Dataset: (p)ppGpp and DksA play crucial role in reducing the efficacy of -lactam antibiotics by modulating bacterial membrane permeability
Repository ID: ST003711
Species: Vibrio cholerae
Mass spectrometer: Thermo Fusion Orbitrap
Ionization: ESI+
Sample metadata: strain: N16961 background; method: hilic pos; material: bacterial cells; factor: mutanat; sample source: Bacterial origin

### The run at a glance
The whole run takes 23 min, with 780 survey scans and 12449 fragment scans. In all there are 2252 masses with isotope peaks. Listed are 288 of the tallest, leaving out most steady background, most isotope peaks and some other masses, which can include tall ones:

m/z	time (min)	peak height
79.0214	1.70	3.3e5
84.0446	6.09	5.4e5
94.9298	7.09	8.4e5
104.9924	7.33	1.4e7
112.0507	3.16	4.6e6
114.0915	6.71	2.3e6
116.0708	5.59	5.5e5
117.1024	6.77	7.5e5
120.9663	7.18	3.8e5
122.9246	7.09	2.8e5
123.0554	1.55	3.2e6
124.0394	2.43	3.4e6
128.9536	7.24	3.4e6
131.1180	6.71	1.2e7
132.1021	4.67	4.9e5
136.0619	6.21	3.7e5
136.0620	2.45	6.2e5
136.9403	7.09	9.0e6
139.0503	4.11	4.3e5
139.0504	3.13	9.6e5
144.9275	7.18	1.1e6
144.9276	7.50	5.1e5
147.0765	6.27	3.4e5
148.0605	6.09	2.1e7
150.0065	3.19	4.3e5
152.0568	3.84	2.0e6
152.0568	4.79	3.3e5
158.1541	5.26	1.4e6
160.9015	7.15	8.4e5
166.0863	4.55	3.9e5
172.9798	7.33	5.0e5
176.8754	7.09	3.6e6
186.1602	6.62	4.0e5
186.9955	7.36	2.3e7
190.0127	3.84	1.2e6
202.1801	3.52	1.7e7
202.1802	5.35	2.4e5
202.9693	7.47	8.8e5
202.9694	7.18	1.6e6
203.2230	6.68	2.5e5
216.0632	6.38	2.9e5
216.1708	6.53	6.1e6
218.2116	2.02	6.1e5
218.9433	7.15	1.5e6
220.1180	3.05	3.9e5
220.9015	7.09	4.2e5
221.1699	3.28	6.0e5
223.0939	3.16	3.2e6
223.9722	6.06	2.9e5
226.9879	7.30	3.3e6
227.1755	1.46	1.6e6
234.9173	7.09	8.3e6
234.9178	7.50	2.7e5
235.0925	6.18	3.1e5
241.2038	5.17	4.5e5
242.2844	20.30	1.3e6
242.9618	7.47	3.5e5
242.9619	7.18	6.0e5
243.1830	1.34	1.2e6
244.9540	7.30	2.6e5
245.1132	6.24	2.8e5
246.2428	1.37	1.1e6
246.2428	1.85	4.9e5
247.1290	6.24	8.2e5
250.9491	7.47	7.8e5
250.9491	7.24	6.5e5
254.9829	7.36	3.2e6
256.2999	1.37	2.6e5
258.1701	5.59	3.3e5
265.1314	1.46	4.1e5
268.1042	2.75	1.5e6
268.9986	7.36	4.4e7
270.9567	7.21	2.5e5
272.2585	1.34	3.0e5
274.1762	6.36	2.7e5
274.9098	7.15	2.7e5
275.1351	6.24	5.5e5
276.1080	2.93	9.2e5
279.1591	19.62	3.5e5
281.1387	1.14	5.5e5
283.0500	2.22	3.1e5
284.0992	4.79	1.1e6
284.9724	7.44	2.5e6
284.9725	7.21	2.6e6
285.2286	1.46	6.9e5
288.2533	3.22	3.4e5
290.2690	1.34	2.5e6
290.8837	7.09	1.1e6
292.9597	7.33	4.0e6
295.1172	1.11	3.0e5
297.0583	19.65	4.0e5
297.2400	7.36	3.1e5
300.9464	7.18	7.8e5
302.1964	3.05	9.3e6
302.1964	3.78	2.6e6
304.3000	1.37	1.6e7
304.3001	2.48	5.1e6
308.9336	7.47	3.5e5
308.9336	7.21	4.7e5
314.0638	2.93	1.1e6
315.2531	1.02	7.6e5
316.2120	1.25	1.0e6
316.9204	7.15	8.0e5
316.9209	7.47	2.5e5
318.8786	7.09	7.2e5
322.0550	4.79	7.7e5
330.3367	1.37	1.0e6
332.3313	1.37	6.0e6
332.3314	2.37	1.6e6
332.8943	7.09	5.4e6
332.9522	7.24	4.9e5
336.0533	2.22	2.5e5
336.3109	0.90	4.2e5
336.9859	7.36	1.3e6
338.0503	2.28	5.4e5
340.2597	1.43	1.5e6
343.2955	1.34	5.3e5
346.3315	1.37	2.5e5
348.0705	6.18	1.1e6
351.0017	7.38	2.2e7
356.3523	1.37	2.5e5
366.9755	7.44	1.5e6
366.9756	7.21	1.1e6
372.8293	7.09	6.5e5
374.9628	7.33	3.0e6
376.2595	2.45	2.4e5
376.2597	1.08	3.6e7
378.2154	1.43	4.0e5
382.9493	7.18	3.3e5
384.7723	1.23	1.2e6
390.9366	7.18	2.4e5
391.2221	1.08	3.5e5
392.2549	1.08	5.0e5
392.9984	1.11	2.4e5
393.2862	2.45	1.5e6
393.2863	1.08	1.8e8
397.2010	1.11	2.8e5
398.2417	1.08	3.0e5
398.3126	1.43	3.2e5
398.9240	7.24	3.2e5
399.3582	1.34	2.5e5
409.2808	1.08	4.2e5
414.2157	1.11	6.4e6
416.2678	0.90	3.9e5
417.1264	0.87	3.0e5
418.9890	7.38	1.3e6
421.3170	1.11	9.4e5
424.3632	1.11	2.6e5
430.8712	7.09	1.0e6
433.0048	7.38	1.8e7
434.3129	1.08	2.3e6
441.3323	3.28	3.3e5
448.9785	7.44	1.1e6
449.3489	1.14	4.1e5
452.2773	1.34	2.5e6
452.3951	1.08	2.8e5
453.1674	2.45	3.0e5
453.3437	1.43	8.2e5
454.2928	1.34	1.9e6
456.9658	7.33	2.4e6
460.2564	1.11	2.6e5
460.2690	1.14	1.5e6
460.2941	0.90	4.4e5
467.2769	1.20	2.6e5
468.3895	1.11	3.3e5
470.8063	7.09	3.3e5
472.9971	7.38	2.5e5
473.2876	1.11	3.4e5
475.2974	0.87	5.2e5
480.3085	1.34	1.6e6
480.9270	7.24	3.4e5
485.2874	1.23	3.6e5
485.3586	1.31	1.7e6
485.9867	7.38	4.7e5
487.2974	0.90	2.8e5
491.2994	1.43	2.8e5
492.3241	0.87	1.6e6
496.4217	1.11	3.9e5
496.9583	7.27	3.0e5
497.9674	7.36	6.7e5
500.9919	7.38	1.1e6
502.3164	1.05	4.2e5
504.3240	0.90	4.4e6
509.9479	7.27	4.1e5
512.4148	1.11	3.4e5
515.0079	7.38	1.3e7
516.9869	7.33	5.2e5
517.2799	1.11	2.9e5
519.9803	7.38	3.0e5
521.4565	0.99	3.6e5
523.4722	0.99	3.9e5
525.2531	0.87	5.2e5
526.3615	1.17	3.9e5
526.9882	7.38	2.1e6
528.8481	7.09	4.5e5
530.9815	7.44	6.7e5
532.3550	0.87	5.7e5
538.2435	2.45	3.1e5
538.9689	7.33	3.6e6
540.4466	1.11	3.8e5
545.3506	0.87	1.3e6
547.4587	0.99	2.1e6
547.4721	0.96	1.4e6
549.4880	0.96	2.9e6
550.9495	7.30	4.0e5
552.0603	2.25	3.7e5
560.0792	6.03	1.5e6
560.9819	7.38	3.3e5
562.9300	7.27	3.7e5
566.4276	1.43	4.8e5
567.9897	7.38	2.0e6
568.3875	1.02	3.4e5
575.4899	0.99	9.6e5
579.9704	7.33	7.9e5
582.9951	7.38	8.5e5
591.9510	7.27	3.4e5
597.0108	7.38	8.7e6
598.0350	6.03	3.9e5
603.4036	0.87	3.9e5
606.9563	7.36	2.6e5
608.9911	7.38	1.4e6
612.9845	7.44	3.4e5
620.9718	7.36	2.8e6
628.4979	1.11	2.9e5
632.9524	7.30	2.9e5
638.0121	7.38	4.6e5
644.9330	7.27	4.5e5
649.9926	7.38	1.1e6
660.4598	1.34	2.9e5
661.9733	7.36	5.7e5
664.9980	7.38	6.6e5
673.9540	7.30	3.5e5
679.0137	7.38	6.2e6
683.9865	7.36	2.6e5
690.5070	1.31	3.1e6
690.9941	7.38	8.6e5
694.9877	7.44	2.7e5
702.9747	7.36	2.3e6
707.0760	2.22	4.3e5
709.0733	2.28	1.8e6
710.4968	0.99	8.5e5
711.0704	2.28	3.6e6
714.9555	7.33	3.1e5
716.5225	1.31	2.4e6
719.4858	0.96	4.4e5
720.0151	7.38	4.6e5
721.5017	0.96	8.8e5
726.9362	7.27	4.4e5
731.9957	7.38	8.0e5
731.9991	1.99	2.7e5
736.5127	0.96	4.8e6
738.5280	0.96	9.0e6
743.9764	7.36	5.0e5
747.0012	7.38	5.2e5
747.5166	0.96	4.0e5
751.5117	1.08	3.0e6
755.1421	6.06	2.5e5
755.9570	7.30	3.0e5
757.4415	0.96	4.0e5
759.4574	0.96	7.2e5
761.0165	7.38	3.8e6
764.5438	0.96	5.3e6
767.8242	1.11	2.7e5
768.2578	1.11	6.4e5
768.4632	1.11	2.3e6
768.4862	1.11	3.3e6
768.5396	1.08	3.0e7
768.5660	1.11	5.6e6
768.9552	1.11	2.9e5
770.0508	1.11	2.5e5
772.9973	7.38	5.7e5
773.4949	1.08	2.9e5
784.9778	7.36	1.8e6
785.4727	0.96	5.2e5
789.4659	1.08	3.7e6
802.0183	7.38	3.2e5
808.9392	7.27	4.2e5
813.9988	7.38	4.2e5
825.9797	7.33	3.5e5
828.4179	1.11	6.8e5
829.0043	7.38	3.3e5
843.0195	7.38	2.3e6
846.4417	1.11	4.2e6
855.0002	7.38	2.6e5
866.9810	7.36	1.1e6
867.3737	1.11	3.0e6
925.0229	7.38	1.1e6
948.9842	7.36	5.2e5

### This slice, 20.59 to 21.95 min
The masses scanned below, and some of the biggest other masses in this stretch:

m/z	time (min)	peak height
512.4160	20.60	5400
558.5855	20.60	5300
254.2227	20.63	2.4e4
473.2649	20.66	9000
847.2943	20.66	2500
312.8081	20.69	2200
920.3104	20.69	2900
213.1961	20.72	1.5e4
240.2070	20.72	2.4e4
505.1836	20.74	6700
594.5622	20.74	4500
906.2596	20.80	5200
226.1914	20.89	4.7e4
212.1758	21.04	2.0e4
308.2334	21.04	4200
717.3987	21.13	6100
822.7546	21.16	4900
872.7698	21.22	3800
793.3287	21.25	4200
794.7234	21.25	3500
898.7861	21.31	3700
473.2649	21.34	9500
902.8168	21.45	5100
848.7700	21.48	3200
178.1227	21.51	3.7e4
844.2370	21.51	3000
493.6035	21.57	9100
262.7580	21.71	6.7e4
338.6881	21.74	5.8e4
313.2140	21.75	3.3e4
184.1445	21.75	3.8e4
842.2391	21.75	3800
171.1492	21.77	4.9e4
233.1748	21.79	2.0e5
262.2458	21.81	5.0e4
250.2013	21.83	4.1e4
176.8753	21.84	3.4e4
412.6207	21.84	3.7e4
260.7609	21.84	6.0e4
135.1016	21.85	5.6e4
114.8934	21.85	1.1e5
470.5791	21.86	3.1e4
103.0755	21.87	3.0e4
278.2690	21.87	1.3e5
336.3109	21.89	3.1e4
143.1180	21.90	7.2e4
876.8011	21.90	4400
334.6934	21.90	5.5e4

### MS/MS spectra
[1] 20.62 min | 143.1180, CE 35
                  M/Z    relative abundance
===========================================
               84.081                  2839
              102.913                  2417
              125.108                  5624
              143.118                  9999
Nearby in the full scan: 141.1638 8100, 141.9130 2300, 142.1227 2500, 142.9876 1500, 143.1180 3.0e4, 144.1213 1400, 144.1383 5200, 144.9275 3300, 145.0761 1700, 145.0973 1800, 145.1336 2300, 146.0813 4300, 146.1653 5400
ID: C7H15N2O+; most likely C7H14N2O as [M+H]+. No structure assigned.
Assigned peaks:
  143.118 = C7H15N2O+ precursor
  125.108 = C7H13N2+ loss of H2O
  84.081 = C5H10N+ loss of C2H5NO
Possible structures for C7H14N2O [M+H]+ (probability):
  0.15 1,4-diazabicyclo[2.2.2]octan-2-ylmethanol, OCC1CN2CCN1CC2
  0.03 3-(3-hydroxybutan-2-ylamino)propanenitrile, CC(O)C(C)NCCC#N
  0.82 not listed

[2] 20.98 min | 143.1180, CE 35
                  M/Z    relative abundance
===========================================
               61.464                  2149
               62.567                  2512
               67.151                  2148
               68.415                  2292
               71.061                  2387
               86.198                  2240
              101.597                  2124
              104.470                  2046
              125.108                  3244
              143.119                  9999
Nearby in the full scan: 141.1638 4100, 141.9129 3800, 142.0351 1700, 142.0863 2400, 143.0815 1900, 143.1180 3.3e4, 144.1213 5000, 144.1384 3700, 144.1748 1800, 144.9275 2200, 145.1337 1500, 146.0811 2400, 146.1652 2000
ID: C7H15N2O+; most likely C7H14N2O as [M+H]+. No structure assigned.

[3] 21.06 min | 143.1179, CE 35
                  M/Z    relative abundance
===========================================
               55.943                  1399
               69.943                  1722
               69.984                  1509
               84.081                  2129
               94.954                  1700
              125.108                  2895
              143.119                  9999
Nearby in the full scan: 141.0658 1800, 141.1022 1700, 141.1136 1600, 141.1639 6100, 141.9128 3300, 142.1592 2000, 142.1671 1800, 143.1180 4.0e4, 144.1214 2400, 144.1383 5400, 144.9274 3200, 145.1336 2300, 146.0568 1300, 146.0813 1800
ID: The ion is C7H15N2O+.

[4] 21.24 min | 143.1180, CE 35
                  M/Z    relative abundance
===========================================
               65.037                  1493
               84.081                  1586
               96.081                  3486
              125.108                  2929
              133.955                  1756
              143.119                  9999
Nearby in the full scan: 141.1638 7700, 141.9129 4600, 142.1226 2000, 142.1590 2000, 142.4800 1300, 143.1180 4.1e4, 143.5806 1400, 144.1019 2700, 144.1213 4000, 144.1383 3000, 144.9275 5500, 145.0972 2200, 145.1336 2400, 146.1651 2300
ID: The ion is C7H15N2O+.
Assigned peaks:
  143.119 = C7H15N2O+ precursor
  125.108 = C7H13N2+ loss of H2O
  96.081 = C6H10N+ loss of CH5NO
  84.081 = C5H10N+ loss of C2H5NO
Possible structures for C7H14N2O [M+H]+ (probability):
  0.10 OC1CNC2CNCC2C1 (in silico)
  0.08 OCC12CNCC1CNC2
  0.82 not listed

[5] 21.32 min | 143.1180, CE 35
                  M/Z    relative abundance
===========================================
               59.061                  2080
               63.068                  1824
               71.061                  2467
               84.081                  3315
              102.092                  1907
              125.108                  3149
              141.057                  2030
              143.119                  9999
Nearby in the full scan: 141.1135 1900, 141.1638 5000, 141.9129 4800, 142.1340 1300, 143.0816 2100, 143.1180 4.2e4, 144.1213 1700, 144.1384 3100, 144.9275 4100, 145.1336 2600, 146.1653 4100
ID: The ion is C7H15N2O+.
Assigned peaks:
  143.119 = C7H15N2O+ precursor
  125.108 = C7H13N2+ loss of H2O
  102.092 = C5H12NO+ loss of C2H3N
  84.081 = C5H10N+ loss of C2H5NO
  71.061 = C3H7N2+ loss of C4H8O
  59.061 = C2H7N2+ loss of C5H8O

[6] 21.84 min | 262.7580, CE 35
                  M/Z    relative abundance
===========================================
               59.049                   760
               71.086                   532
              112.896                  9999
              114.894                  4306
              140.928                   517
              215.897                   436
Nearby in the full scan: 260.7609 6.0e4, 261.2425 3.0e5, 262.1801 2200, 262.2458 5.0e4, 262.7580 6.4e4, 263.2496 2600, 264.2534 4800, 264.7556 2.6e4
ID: No annotation.

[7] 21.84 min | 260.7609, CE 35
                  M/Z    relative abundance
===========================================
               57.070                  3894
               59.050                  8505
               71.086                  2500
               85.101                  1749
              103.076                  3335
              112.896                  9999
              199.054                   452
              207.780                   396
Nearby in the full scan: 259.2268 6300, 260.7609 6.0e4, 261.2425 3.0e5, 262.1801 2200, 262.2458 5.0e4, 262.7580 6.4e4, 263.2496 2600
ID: No annotation. The spectrum may be mixed.

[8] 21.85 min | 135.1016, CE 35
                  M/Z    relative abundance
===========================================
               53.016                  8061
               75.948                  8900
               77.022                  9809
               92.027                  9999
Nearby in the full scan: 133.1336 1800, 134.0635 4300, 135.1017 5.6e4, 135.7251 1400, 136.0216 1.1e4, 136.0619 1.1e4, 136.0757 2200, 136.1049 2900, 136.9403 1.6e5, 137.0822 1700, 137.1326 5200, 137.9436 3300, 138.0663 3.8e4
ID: C6H15O3+; most likely C6H14O3 as [M+H]+. No structure assigned. Some main peaks are unassigned, so the spectrum may be mixed.

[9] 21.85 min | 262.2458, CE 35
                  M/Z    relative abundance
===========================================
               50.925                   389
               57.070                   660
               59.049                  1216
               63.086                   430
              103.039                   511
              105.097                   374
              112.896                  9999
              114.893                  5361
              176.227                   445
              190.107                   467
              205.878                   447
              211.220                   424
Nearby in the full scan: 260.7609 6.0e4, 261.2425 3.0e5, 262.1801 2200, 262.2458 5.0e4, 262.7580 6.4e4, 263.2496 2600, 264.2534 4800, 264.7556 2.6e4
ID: The ion is C15H33O3+. What was isolated is the M+1 isotope of that ion. The spectrum may be mixed.

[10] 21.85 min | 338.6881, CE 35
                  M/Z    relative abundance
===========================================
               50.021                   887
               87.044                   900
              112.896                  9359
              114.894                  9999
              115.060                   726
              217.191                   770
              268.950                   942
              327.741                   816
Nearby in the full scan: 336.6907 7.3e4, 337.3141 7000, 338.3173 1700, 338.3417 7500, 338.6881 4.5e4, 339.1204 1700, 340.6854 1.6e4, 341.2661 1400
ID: Reads as inorganic or metal-containing ion. This scan alone may not settle the call.

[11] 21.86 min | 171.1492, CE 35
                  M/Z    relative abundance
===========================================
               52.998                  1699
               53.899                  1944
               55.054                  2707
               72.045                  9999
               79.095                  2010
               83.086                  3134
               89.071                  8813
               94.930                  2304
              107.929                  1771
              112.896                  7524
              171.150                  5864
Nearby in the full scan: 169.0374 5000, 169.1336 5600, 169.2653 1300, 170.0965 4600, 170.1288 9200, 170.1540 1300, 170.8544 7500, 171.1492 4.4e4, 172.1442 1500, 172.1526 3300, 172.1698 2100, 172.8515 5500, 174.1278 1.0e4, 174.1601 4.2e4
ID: [M+H]+ of C9H18N2O; best candidate, uncertain: 3-Cyclohexyl-1,1-dimethylurea, CN(C)C(=O)NC1CCCCC1.
Assigned peaks:
  171.150 = C9H19N2O+ precursor
  89.071 = C3H9N2O+ loss of C6H10
  83.086 = C6H11+ loss of C3H8N2O
  72.045 = C3H6NO+ loss of C6H13N
  55.054 = C4H7+ loss of C5H12N2O
Possible structures for C9H18N2O [M+H]+ (probability):
  0.59 3-Cyclohexyl-1,1-dimethylurea, CN(C)C(=O)NC1CCCCC1
  0.05 N,N,4,4,6-pentamethyl-5,6-dihydro-1,3-oxazin-2-amine, CC1CC(C)(C)N=C(N(C)C)O1
  0.36 not listed

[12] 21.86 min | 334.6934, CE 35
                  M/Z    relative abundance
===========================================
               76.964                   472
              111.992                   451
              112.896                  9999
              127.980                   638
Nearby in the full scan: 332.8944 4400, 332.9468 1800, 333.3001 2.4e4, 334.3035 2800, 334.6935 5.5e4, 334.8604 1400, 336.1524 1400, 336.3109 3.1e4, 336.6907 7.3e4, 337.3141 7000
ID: Reads as inorganic or metal-containing ion.

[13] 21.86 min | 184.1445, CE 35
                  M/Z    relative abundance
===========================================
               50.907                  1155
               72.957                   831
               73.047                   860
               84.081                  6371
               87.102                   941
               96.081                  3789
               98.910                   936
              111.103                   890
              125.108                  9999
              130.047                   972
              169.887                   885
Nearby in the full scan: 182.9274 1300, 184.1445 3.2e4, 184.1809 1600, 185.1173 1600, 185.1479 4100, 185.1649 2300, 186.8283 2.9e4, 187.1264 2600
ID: The ion is C9H18N3O+. This ion alone may not settle the call.
Assigned peaks:
  125.108 = C7H13N2+ loss of C2H5NO
  96.081 = C6H10N+ loss of C3H8N2O
  84.081 = C5H10N+ loss of C4H8N2O

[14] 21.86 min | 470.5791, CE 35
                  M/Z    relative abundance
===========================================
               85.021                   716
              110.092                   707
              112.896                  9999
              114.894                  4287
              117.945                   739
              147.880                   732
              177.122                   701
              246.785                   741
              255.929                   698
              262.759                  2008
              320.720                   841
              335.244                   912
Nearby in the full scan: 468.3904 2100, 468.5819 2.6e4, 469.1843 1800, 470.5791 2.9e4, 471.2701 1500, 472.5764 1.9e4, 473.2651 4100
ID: Reads as inorganic or metal-containing ion.

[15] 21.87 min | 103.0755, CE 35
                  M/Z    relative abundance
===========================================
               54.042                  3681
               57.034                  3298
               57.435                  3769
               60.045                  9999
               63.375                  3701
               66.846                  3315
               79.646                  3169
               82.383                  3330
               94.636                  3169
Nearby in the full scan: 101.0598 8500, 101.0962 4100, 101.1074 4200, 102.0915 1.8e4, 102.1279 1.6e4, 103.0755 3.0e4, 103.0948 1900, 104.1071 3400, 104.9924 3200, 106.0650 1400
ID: C5H11O2+; most likely C5H10O2 as [M+H]+. No structure assigned. Some main peaks are unassigned, so the spectrum may be mixed.

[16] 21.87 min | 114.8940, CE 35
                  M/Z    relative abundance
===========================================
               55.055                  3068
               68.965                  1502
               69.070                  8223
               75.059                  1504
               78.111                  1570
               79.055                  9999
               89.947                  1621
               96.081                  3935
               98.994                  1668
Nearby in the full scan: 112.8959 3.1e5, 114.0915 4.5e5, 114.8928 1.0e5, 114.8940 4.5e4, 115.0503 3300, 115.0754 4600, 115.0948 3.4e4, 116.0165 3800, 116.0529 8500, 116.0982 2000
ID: No confident match or formula.

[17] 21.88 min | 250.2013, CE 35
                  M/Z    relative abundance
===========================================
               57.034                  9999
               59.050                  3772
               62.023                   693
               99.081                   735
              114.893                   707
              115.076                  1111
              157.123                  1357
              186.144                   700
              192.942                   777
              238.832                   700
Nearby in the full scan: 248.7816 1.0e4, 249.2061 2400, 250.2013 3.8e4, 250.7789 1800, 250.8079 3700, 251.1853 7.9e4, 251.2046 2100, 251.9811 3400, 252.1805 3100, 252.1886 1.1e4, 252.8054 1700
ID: Best ion formula, uncertain: C12H28NO4+.
Assigned peaks:
  157.123 = C9H17O2+
  115.076 = C6H11O2+
  99.081 = C6H11O+
  59.050 = C3H7O+ loss of C9H21NO3
  57.034 = C3H5O+
Possible structures for C12H24O4 [M+NH4]+ (probability):
  0.31 C=CCOCC(C)OCC(C)OCC(C)O
  0.05 2-[2-(2-prop-2-enoxypropoxy)propoxy]propan-1-ol, C=CCOC(C)COC(C)COC(C)CO
  0.64 not listed

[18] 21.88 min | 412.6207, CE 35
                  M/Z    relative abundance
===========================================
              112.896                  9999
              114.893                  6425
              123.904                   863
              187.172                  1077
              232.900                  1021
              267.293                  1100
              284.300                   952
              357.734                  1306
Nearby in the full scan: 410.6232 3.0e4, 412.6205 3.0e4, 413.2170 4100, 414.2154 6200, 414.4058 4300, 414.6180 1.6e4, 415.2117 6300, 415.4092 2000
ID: Reads as inorganic or metal-containing ion.

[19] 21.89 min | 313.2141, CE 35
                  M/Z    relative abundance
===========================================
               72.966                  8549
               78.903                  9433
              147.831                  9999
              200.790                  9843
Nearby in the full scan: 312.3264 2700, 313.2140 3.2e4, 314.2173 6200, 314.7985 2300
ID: The ion is C16H34KO3+. This ion alone may not settle the call. Some main peaks are unassigned, so the spectrum may be mixed.

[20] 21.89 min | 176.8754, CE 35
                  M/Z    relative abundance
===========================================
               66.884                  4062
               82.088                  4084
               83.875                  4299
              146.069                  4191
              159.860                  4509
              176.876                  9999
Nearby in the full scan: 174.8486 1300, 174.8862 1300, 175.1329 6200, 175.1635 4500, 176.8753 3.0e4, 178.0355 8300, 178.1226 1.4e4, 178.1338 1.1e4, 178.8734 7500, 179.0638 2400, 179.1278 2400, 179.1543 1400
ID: Reads as inorganic or metal-containing ion.

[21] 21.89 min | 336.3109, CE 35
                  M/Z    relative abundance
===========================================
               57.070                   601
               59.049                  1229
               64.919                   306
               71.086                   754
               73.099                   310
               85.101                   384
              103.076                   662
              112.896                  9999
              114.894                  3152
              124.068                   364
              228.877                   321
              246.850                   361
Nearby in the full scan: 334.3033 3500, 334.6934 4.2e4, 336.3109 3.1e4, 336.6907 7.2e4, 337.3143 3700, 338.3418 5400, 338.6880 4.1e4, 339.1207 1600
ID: Best ion formula, uncertain: C18H42NO4+. Some main peaks are unassigned, so the spectrum may be mixed. The spectrum may be mixed.

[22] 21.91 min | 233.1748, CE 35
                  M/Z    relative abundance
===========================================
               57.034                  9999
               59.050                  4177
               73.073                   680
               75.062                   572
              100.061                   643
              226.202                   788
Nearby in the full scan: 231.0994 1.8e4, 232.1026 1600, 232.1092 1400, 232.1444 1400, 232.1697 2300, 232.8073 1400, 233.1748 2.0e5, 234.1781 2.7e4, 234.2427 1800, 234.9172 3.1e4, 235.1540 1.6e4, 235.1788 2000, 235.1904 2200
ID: Best ion formula, uncertain: C12H25O4+.
Assigned peaks:
  59.050 = C3H7O+ loss of C9H18O3
  57.034 = C3H5O+ loss of C9H20O3
Possible structures (probability):
  0.11 3-[3-(3-prop-2-enoxypropoxy)propoxy]propan-1-ol, C=CCOCCCOCCCOCCCO as [M+H]+
  0.05 Tetrapropylene glycol, CC(O)COC(C)COC(C)COC(C)CO as [M+H-H2O]+
  0.84 not listed

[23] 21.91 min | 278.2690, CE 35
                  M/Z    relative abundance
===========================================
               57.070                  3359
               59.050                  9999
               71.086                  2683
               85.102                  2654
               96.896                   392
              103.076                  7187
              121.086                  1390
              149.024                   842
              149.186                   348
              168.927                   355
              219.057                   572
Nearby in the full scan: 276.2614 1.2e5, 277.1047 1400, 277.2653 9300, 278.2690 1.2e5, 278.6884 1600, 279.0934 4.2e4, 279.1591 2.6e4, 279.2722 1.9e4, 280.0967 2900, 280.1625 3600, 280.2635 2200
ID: Tentatively 1-[2-(2-methoxyethoxy)ethoxy]decane, CCCCCCCCCCOCCOCCOC or a related isomer (C15H32O3, [M+NH4]+). Class: Organooxygen compounds.
Assigned peaks:
  121.086 = C5H13O3+ loss of C10H23N
  103.076 = C5H11O2+
  85.102 = C6H13+
  71.086 = C5H11+
  59.050 = C3H7O+
  57.070 = C4H9+

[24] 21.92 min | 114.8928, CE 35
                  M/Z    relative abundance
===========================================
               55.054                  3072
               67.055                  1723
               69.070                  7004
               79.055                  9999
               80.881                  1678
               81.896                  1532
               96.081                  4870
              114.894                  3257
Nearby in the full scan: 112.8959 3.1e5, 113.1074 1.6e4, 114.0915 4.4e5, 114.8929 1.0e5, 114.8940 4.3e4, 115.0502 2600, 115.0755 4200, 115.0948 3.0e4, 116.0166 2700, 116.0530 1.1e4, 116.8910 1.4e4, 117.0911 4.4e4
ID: Not annotated.

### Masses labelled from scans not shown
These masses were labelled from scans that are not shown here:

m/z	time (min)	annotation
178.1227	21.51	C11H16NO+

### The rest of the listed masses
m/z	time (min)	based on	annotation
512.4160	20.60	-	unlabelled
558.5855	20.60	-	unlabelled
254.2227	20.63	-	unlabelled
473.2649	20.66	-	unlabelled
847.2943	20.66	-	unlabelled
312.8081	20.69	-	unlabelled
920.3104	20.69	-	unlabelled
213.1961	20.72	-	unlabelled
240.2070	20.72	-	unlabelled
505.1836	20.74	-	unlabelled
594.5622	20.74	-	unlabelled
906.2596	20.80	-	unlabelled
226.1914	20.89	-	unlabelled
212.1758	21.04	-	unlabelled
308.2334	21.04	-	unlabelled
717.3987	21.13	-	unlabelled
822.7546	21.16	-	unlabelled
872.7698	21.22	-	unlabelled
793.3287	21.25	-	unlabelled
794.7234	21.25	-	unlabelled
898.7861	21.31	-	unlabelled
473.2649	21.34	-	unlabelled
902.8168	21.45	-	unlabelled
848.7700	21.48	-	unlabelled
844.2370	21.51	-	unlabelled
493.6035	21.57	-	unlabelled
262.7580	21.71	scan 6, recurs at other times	unlabelled (perhaps background, or a peak's tail)
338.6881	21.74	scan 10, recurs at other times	probably an inorganic or metal-containing ion (perhaps background, or a peak's tail)
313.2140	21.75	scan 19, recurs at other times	probably C16H34KO3+ (the spectrum may be mixed) (perhaps background, or a peak's tail)
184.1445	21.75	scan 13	probably C9H18N3O+
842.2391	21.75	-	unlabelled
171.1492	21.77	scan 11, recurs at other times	tentatively 3-Cyclohexyl-1,1-dimethylurea, C9H18N2O [M+H]+ (perhaps background, or a peak's tail)
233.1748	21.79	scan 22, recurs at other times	tentatively C12H25O4+ (perhaps background, or a peak's tail)
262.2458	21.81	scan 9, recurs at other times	perhaps an isotope peak of C15H33O3+ (perhaps background, or a peak's tail)
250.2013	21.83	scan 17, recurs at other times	tentatively C12H28NO4+ (perhaps background, or a peak's tail)
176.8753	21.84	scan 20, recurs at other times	probably an inorganic or metal-containing ion (perhaps background, or a peak's tail)
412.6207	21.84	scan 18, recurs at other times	probably an inorganic or metal-containing ion (perhaps background, or a peak's tail)
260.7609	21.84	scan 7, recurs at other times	unlabelled (perhaps background, or a peak's tail)
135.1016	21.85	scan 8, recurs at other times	probably C6H14O3 [M+H]+ (the spectrum may be mixed) (perhaps background, or a peak's tail)
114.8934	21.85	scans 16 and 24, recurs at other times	unlabelled (perhaps background, or a peak's tail)
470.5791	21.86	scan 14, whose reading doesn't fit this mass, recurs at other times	unlabelled (perhaps background, or a peak's tail)
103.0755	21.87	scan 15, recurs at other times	probably C5H10O2 [M+H]+ (the spectrum may be mixed) (perhaps background, or a peak's tail)
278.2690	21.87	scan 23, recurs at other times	tentatively 1-[2-(2-methoxyethoxy)ethoxy]decane or an isomer, C15H32O3 [M+NH4]+, usually a lab contaminant (perhaps background, or a peak's tail)
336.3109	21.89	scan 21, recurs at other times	tentatively C18H42NO4+ (the spectrum may be mixed) (perhaps background, or a peak's tail)
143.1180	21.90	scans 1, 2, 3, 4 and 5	probably C7H14N2O [M+H]+
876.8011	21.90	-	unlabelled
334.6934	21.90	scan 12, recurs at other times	probably an inorganic or metal-containing ion (perhaps background, or a peak's tail)